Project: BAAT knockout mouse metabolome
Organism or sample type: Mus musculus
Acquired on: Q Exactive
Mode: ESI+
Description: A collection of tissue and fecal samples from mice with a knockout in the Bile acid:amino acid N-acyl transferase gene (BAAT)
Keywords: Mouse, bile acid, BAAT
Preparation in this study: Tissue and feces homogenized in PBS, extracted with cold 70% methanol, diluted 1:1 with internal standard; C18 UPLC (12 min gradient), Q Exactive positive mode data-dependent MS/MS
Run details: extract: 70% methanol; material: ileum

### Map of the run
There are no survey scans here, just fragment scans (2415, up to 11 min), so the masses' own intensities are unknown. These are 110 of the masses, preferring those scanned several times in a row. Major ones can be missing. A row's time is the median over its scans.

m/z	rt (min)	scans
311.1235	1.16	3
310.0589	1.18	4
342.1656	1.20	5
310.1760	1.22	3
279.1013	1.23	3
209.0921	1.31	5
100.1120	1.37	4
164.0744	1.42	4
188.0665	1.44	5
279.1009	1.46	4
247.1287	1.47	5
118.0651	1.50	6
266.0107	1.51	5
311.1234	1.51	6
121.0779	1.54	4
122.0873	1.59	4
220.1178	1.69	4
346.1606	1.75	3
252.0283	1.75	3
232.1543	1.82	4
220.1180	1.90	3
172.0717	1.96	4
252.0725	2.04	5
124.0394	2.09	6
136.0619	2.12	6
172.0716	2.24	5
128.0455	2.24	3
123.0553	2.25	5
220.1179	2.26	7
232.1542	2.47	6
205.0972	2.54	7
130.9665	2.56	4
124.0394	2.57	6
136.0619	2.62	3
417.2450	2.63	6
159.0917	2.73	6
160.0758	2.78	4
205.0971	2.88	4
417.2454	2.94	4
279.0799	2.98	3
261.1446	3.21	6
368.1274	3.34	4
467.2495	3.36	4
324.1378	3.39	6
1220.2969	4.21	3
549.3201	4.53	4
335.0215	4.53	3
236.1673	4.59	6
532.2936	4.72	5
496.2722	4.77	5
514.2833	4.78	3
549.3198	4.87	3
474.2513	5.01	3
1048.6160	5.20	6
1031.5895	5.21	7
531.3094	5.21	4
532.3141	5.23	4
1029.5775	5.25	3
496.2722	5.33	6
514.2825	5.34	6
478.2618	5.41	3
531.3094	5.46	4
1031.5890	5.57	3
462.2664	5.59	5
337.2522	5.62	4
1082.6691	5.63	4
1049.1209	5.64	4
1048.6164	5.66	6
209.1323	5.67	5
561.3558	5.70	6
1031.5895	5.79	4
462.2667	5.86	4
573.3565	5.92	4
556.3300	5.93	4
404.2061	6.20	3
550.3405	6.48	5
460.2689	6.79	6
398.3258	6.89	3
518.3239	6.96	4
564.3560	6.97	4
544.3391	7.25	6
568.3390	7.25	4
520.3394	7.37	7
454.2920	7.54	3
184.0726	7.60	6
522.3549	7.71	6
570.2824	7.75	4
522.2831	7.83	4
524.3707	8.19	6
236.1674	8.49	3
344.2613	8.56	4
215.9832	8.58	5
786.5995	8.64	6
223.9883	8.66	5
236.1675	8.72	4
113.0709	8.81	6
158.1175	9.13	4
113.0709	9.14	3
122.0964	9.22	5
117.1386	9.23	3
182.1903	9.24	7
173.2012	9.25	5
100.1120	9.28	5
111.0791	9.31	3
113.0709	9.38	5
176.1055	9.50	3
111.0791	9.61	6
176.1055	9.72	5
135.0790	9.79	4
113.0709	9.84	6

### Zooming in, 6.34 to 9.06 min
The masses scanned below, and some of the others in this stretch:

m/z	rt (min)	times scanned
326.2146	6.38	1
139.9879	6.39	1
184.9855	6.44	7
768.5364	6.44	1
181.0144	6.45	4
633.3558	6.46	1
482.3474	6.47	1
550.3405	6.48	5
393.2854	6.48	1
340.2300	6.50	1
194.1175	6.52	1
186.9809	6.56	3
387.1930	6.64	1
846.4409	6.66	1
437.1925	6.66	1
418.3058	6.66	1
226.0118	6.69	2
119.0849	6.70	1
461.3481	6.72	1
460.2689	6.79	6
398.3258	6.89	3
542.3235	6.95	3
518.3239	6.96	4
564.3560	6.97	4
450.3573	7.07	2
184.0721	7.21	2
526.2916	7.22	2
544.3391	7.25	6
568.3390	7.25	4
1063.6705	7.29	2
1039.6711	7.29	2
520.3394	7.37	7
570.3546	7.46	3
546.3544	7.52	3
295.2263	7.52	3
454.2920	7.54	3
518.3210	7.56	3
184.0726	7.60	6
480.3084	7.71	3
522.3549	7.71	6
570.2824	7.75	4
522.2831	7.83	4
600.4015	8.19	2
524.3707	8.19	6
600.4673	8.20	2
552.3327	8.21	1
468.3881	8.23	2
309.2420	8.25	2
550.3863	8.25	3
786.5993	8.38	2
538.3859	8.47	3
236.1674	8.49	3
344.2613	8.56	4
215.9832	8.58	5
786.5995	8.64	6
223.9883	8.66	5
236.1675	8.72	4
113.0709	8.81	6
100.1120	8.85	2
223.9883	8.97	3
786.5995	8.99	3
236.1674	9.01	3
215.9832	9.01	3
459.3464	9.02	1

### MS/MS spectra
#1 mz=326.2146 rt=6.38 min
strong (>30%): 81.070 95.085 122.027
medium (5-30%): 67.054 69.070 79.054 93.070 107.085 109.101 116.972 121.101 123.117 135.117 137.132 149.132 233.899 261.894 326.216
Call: Likely S-farnesylcysteine, CC(C)=CCCC(C)=CCCC(C)=CCSCC(N)C(=O)O (C18H31NO2S, [M+H]+). Likely class: Prenol lipids.
Annotated peaks:
- 67.054 C5H7+
- 69.070 C5H9+ from *CC=C(C)C
- 79.054 C6H7+
- 81.070 C6H9+
- 93.070 C7H9+
- 95.085 C7H11+
- 107.085 C8H11+
- 109.101 C8H13+
- 121.101 C9H13+
- 122.027 C3H8NO2S+
- 123.117 C9H15+ from *C=C(C)CCC=C(C)C
- 135.117 C10H15+
- 137.132 C10H17+ from *CC=C(C)CCC=C(C)C
- 149.132 C11H17+
- 326.216 C18H32NO2S+ precursor
Candidates for C18H31NO2S [M+H]+, with the chance of each:
- S-farnesylcysteine, CC(C)=CCCC(C)=CCCC(C)=CCSCC(N)C(=O)O, p=0.70
- CC(C)=CCCC(C)=CCCC(C)=CCNC(CS)C(=O)O, p=0.08
- none of these, p=0.22

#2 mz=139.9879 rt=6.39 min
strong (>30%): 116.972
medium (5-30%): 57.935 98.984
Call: Reads as inorganic or metal-containing ion.

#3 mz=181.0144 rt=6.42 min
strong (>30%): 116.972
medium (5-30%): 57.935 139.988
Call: Reads as inorganic or metal-containing ion.

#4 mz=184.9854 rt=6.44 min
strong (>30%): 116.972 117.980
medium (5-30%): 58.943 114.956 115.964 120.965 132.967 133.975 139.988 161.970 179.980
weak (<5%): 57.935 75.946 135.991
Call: Reads as inorganic or metal-containing ion.

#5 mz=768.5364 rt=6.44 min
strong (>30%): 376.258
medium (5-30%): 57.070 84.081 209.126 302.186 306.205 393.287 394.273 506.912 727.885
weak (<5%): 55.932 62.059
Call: Ion formula probably C42H70N7O6+. This ion alone may not settle the call.
Annotated peaks:
- 57.070 C4H9+
- 84.081 C5H10N+
- 302.186 C17H24N3O2+
- 394.273 C26H36NO2+

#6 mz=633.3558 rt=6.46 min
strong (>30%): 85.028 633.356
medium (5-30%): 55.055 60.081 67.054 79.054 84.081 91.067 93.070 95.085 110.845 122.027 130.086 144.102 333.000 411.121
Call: Fragments with one fitting formula: 144.102 C7H14NO2+, 130.086 C6H12NO2+, 95.085 C7H11+, 93.070 C7H9+, 85.028 C4H5O2+, 84.081 C5H10N+, 79.054 C6H7+, 67.054 C5H7+, 60.081 C3H10N+. Candidate ion formulas, none certain: C34H53N2O7S+ 0.16. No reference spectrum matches.

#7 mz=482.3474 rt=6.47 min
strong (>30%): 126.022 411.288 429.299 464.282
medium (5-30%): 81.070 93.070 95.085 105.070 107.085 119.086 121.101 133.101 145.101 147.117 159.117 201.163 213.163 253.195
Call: Ion C27H48NO6+, likely [M+NH4]+ of C27H44O6; structure open. Likely class: Steroids and steroid derivatives.
Annotated peaks:
- 81.070 C6H9+
- 93.070 C7H9+
- 95.085 C7H11+
- 105.070 C8H9+
- 107.085 C8H11+
- 119.086 C9H11+
- 121.101 C9H13+
- 133.101 C10H13+
- 145.101 C11H13+
- 147.117 C11H15+
- 159.117 C12H15+
- 201.163 C15H21+
- 213.163 C16H21+
- 253.195 C19H25+
- 411.288 C27H39O3+
- 429.299 C27H41O4+ (loss of 2 H2O + NH3)

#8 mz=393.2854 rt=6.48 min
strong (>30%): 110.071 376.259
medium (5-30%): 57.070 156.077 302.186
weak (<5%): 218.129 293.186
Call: [M+NH4]+ of C21H33N3O3; best candidate, uncertain: CC(C)(C)C(=O)Nc1cc(NC(=O)C(C)(C)C)cc(NC(=O)C(C)(C)C)c1.
Annotated peaks:
- 57.070 C4H9+
- 110.071 C5H8N3+
- 156.077 C6H10N3O2+
- 218.129 C12H16N3O+
- 293.186 C16H25N2O3+
- 376.259 C21H34N3O3+ (loss of NH3)
Candidates for C21H33N3O3 [M+NH4]+, with the chance of each:
- CC(C)(C)C(=O)Nc1cc(NC(=O)C(C)(C)C)cc(NC(=O)C(C)(C)C)c1, p=0.62
- CC(C)CC(=O)Nc1cc(NC(=O)C(C)(C)C)cc(NC(=O)C(C)(C)C)c1, p=0.03
- none of these, p=0.35

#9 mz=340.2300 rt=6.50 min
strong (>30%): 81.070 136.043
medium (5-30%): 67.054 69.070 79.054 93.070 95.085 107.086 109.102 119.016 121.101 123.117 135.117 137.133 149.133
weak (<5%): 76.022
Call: Likely S-[(2E,6E)-farnesyl]-cysteine methyl ester, COC(=O)C(N)CSCC=C(C)CCC=C(C)CCC=C(C)C (C19H33NO2S, [M+H]+). Likely class: Prenol lipids.
Annotated peaks:
- 67.054 C5H7+
- 69.070 C5H9+ from *CC=C(C)C
- 76.022 C2H6NS+
- 79.054 C6H7+
- 81.070 C6H9+
- 93.070 C7H9+
- 95.085 C7H11+
- 107.086 C8H11+
- 109.102 C8H13+
- 119.016 C4H7O2S+
- 121.101 C9H13+
- 123.117 C9H15+ from *C=C(C)CCC=C(C)C
- 135.117 C10H15+
- 136.043 C4H10NO2S+ from *SCC(N)C(=O)OC
- 137.133 C10H17+ from *CC=C(C)CCC=C(C)C
- 149.133 C11H17+
Candidates for C19H33NO2S [M+H]+, with the chance of each:
- S-[(2E,6E)-farnesyl]-cysteine methyl ester, COC(=O)C(N)CSCC=C(C)CCC=C(C)CCC=C(C)C, p=0.77
- none of these, p=0.23

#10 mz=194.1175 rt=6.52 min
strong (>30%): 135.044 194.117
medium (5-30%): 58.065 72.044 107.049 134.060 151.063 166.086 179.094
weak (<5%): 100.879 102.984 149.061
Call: [M]+ of C11H16NO2; best candidate, uncertain: (4-carboxyphenyl)methyl-trimethylazanium, C[N+](C)(C)Cc1ccc(C(=O)O)cc1.
Annotated peaks:
- 58.065 C3H8N+
- 72.044 C3H6NO+
- 107.049 C7H7O+ (loss of C4H9NO)
- 134.060 C8H8NO+ (loss of C3H8O)
- 135.044 C8H7O2+ (loss of C3H9N)
- 151.063 C8H9NO2+•
- 166.086 C9H12NO2+ (loss of C2H4)
- 179.094 C10H13NO2+•
- 194.117 C11H16NO2+ precursor
Candidates for C11H16NO2 [M]+, with the chance of each:
- (4-carboxyphenyl)methyl-trimethylazanium, C[N+](C)(C)Cc1ccc(C(=O)O)cc1, p=0.54
- (3-carboxyphenyl)methyl-trimethylazanium, C[N+](C)(C)Cc1cccc(C(=O)O)c1, p=0.06
- none of these, p=0.40

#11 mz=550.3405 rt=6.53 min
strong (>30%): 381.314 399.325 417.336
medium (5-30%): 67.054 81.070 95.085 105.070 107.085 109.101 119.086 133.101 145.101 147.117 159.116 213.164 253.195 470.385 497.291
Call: Composition C27H52NO8S+; not identified further. Likely class: Steroids and steroid derivatives.
Annotated peaks:
- 67.054 C5H7+
- 81.070 C6H9+
- 95.085 C7H11+
- 105.070 C8H9+
- 107.085 C8H11+
- 109.101 C8H13+
- 119.086 C9H11+
- 133.101 C10H13+
- 145.101 C11H13+
- 147.117 C11H15+
- 159.116 C12H15+
- 213.164 C16H21+
- 253.195 C19H25+
- 470.385 C27H52NO5+ (loss of SO3)
- 497.291 C27H45O6S+ (loss of 2 H2O + NH3)

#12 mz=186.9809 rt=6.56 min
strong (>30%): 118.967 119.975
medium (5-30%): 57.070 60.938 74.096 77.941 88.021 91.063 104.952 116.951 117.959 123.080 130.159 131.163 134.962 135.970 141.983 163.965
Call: Reads as inorganic or metal-containing ion.

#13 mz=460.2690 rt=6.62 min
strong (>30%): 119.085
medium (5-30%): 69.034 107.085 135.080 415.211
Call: Ion formula probably C26H38NO6+. This scan alone may not settle the call.
Annotated peaks:
- 69.034 C4H5O+
- 107.085 C8H11+
- 119.085 C9H11+
- 135.080 C9H11O+
- 415.211 C24H31O6+ (loss of C2H7N)

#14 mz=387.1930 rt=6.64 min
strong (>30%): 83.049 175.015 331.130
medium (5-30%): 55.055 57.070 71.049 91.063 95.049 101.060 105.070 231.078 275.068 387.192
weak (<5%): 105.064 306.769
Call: Precursor loses C4H8 to 331.130. Candidate ion formulas, none certain: C19H32O6P+ 0.55. Under C19H32O6P+: fragment formulas: 331.130 C15H24O6P+, 275.068 C11H16O6P+, 231.078 C10H16O4P+, 175.015 C6H8O4P+, 105.070 C8H9+, 101.060 C5H9O2+, 95.049 C6H7O+, 83.049 C5H7O+, 71.049 C4H7O+, 57.070 C4H9+, 55.055 C4H7+. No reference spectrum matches.

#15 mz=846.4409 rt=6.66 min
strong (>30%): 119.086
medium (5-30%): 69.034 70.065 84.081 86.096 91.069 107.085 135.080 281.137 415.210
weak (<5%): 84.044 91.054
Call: [2M+NH4]+ of C24H30O6; a weak lead is Eplerenone, COC(=O)C1CC2=CC(=O)CCC2(C)C23OC2CC2(C)C(CCC24CCC(=O)O4)C13 or something close to it. This ion alone may not settle the call.
Annotated peaks:
- 69.034 C4H5O+
- 70.065 C4H8N+
- 84.044 C4H6NO+
- 84.081 C5H10N+
- 86.096 C5H12N+
- 91.054 C7H7+
- 107.085 C8H11+
- 119.086 C9H11+
- 135.080 C9H11O+
- 281.137 C15H21O5+

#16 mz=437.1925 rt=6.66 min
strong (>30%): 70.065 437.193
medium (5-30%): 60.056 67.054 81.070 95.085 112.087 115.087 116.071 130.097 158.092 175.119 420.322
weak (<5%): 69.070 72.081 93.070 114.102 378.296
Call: Fragments with one fitting formula: 158.092 C6H12N3O2+, 130.097 C5H12N3O+, 116.071 C5H10NO2+, 115.087 C5H11N2O+, 114.102 C5H12N3+, 112.087 C5H10N3+, 95.085 C7H11+, 93.070 C7H9+, 81.070 C6H9+, 72.081 C4H10N+, 70.065 C4H8N+, 69.070 C5H9+, 67.054 C5H7+. Candidate ion formulas, none certain: C22H25N6O4+ 0.26. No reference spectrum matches.

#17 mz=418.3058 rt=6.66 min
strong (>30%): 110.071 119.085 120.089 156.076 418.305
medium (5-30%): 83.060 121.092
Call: Tentatively the lipid FA 18:2 amide of histidine (C24H39N3O3, [M+H]+).
Annotated peaks:
- 83.060 C4H7N2+
- 110.071 C5H8N3+
- 119.085 C9H11+
- 156.076 C6H10N3O2+
- 418.305 C24H40N3O3+ precursor

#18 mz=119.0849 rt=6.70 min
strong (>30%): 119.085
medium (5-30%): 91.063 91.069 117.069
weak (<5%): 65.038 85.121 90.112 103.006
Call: Composition C9H11+; not identified further. This scan alone may not settle the call.

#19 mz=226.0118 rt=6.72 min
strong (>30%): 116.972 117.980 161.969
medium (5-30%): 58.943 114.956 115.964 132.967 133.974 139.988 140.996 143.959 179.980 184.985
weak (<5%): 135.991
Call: Reads as inorganic or metal-containing ion.

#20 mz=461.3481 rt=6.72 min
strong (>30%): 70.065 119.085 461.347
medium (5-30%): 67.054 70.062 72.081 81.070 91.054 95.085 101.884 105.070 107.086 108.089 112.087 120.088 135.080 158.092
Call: Likely the lipid FA 20:4 amide of arginine (C26H44N4O3, [M+H]+). This scan alone may not settle the call.
Annotated peaks:
- 67.054 C5H7+
- 70.065 C4H8N+
- 72.081 C4H10N+
- 81.070 C6H9+
- 91.054 C7H7+
- 95.085 C7H11+
- 105.070 C8H9+
- 107.086 C8H11+
- 112.087 C5H10N3+
- 119.085 C9H11+
- 135.080 C9H11O+
- 158.092 C6H12N3O2+
- 461.347 C26H45N4O3+ precursor

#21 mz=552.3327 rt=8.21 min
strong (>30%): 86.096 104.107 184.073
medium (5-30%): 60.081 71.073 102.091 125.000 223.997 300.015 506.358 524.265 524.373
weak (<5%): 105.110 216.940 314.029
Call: Fragments with one fitting formula: 104.107 C5H14NO+, 102.091 C5H12NO+, 86.096 C5H12N+, 60.081 C3H10N+. Formula: undetermined. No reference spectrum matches.

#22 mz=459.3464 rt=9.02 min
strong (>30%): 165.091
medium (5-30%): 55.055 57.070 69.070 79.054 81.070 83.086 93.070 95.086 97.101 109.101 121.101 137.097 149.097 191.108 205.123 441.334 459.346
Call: Ion C29H47O4+, likely [M+H]+ of C29H46O4; structure open. Likely class: Prenol lipids.
Annotated peaks:
- 55.055 C4H7+
- 57.070 C4H9+
- 69.070 C5H9+
- 79.054 C6H7+
- 81.070 C6H9+
- 83.086 C6H11+
- 93.070 C7H9+
- 95.086 C7H11+
- 97.101 C7H13+
- 109.101 C8H13+
- 121.101 C9H13+
- 137.097 C9H13O+
- 149.097 C10H13O+
- 165.091 C10H13O2+
- 205.123 C13H17O2+
- 459.346 C29H47O4+ precursor
Candidates for C29H46O4 [M+H]+, with the chance of each:
- CC(=CCCC(C)CCCC(C)CCCC1(C)CCc2c(C)c(O)c(C)c(C)c2O1)C(=O)O (in silico), p=0.09
- Cc1c(C)c2c(c(C=O)c1O)CCC(C)(C(=O)CCC(C)CCCC(C)CCCC(C)C)O2, p=0.07
- Cc1c(C)c2c(c(C)c1OCCCCC(=O)O)CCC(C)(C=CCC(C)CCCC(C)C)O2, p=0.04
- none of these, p=0.80

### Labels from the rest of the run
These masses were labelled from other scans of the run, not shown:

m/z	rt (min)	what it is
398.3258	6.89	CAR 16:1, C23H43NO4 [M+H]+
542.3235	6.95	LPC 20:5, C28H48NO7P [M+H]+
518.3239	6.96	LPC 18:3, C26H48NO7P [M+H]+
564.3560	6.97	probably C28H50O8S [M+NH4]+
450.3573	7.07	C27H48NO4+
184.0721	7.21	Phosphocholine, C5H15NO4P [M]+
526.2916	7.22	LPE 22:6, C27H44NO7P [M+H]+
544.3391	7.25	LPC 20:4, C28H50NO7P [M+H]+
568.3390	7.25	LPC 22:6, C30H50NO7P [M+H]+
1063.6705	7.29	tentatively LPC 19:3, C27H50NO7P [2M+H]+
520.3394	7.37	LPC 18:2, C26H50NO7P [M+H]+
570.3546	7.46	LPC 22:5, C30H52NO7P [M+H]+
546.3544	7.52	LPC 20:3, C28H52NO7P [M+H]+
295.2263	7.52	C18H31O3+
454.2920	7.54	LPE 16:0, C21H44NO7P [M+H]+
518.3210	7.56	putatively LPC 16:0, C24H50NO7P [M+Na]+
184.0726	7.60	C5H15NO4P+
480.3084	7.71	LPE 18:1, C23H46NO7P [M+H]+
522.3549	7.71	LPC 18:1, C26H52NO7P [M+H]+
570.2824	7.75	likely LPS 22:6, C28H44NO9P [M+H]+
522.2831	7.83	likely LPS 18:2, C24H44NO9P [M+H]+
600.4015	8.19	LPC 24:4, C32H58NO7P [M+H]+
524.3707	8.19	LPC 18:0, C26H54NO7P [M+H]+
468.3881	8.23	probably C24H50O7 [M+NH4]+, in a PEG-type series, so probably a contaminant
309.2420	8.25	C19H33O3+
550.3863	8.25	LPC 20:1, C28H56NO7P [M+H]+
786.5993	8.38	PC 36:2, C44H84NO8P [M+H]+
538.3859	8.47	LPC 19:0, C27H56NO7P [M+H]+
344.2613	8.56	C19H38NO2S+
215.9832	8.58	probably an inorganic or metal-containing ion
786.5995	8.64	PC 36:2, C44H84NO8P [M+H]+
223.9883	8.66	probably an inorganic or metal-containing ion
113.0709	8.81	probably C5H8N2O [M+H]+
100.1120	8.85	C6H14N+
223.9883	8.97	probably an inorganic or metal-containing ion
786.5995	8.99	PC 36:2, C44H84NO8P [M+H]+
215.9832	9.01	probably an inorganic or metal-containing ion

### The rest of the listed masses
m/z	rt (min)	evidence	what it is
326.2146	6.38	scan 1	likely S-farnesylcysteine, C18H31NO2S [M+H]+
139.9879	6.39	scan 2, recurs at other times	probably an inorganic or metal-containing ion (perhaps background, or a peak's tail)
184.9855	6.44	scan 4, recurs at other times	probably an inorganic or metal-containing ion (perhaps background, or a peak's tail)
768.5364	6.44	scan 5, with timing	probably [2M+NH4]+ of the molecule that gives 393.2854 (C21H33N3O3), usually a lab contaminant
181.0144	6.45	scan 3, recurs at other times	probably an inorganic or metal-containing ion (perhaps background, or a peak's tail)
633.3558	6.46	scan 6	unlabelled
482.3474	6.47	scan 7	probably C27H44O6 [M+NH4]+
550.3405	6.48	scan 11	C27H52NO8S+
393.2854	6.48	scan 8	tentatively CC(C)(C)C(=O)Nc1cc(NC(=O)C(C)(C)C)cc(NC(=O)C(C)(C)C)c1, C21H33N3O3 [M+NH4]+, usually a lab contaminant
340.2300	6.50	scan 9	likely S-[(2E,6E)-farnesyl]-cysteine methyl ester, C19H33NO2S [M+H]+
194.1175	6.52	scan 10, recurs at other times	tentatively (4-carboxyphenyl)methyl-trimethylazanium, C11H16NO2 [M]+, usually a lab contaminant (perhaps background, or a peak's tail)
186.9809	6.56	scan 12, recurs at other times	probably an inorganic or metal-containing ion (perhaps background, or a peak's tail)
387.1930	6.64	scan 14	unlabelled
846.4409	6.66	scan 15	tentatively Eplerenone or an isomer, C24H30O6 [2M+NH4]+
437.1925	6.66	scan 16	unlabelled
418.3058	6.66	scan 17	tentatively FA 18:2 amide of histidine, C24H39N3O3 [M+H]+
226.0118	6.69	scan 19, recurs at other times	probably an inorganic or metal-containing ion (perhaps background, or a peak's tail)
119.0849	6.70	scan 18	probably C9H11+
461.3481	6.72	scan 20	likely FA 20:4 amide of arginine, C26H44N4O3 [M+H]+
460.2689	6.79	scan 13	tentatively C26H38NO6+
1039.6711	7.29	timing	probably [2M+H]+ of the molecule that gives 520.3394 (LPC 18:2)
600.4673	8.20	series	probably a PEG-type polymer or detergent, one of a series with steps of C2H4O
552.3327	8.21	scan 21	unlabelled
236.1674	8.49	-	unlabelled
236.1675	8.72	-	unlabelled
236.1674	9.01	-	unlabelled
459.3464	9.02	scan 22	probably C29H46O4 [M+H]+

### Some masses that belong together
- At 6.48 min, 2 masses probably come from one molecule, tentatively CC(C)(C)C(=O)Nc1cc(NC(=O)C(C)(C)C)cc(NC(=O)C(C)(C)C)c1 (C21H33N3O3), usually a lab contaminant: 393.2854 [M+NH4]+ and 768.5364 [2M+NH4]+.
- At 7.37 min, 2 masses probably come from one molecule, LPC 18:2 (C26H50NO7P): 520.3394 [M+H]+ and 1039.6711 [2M+H]+.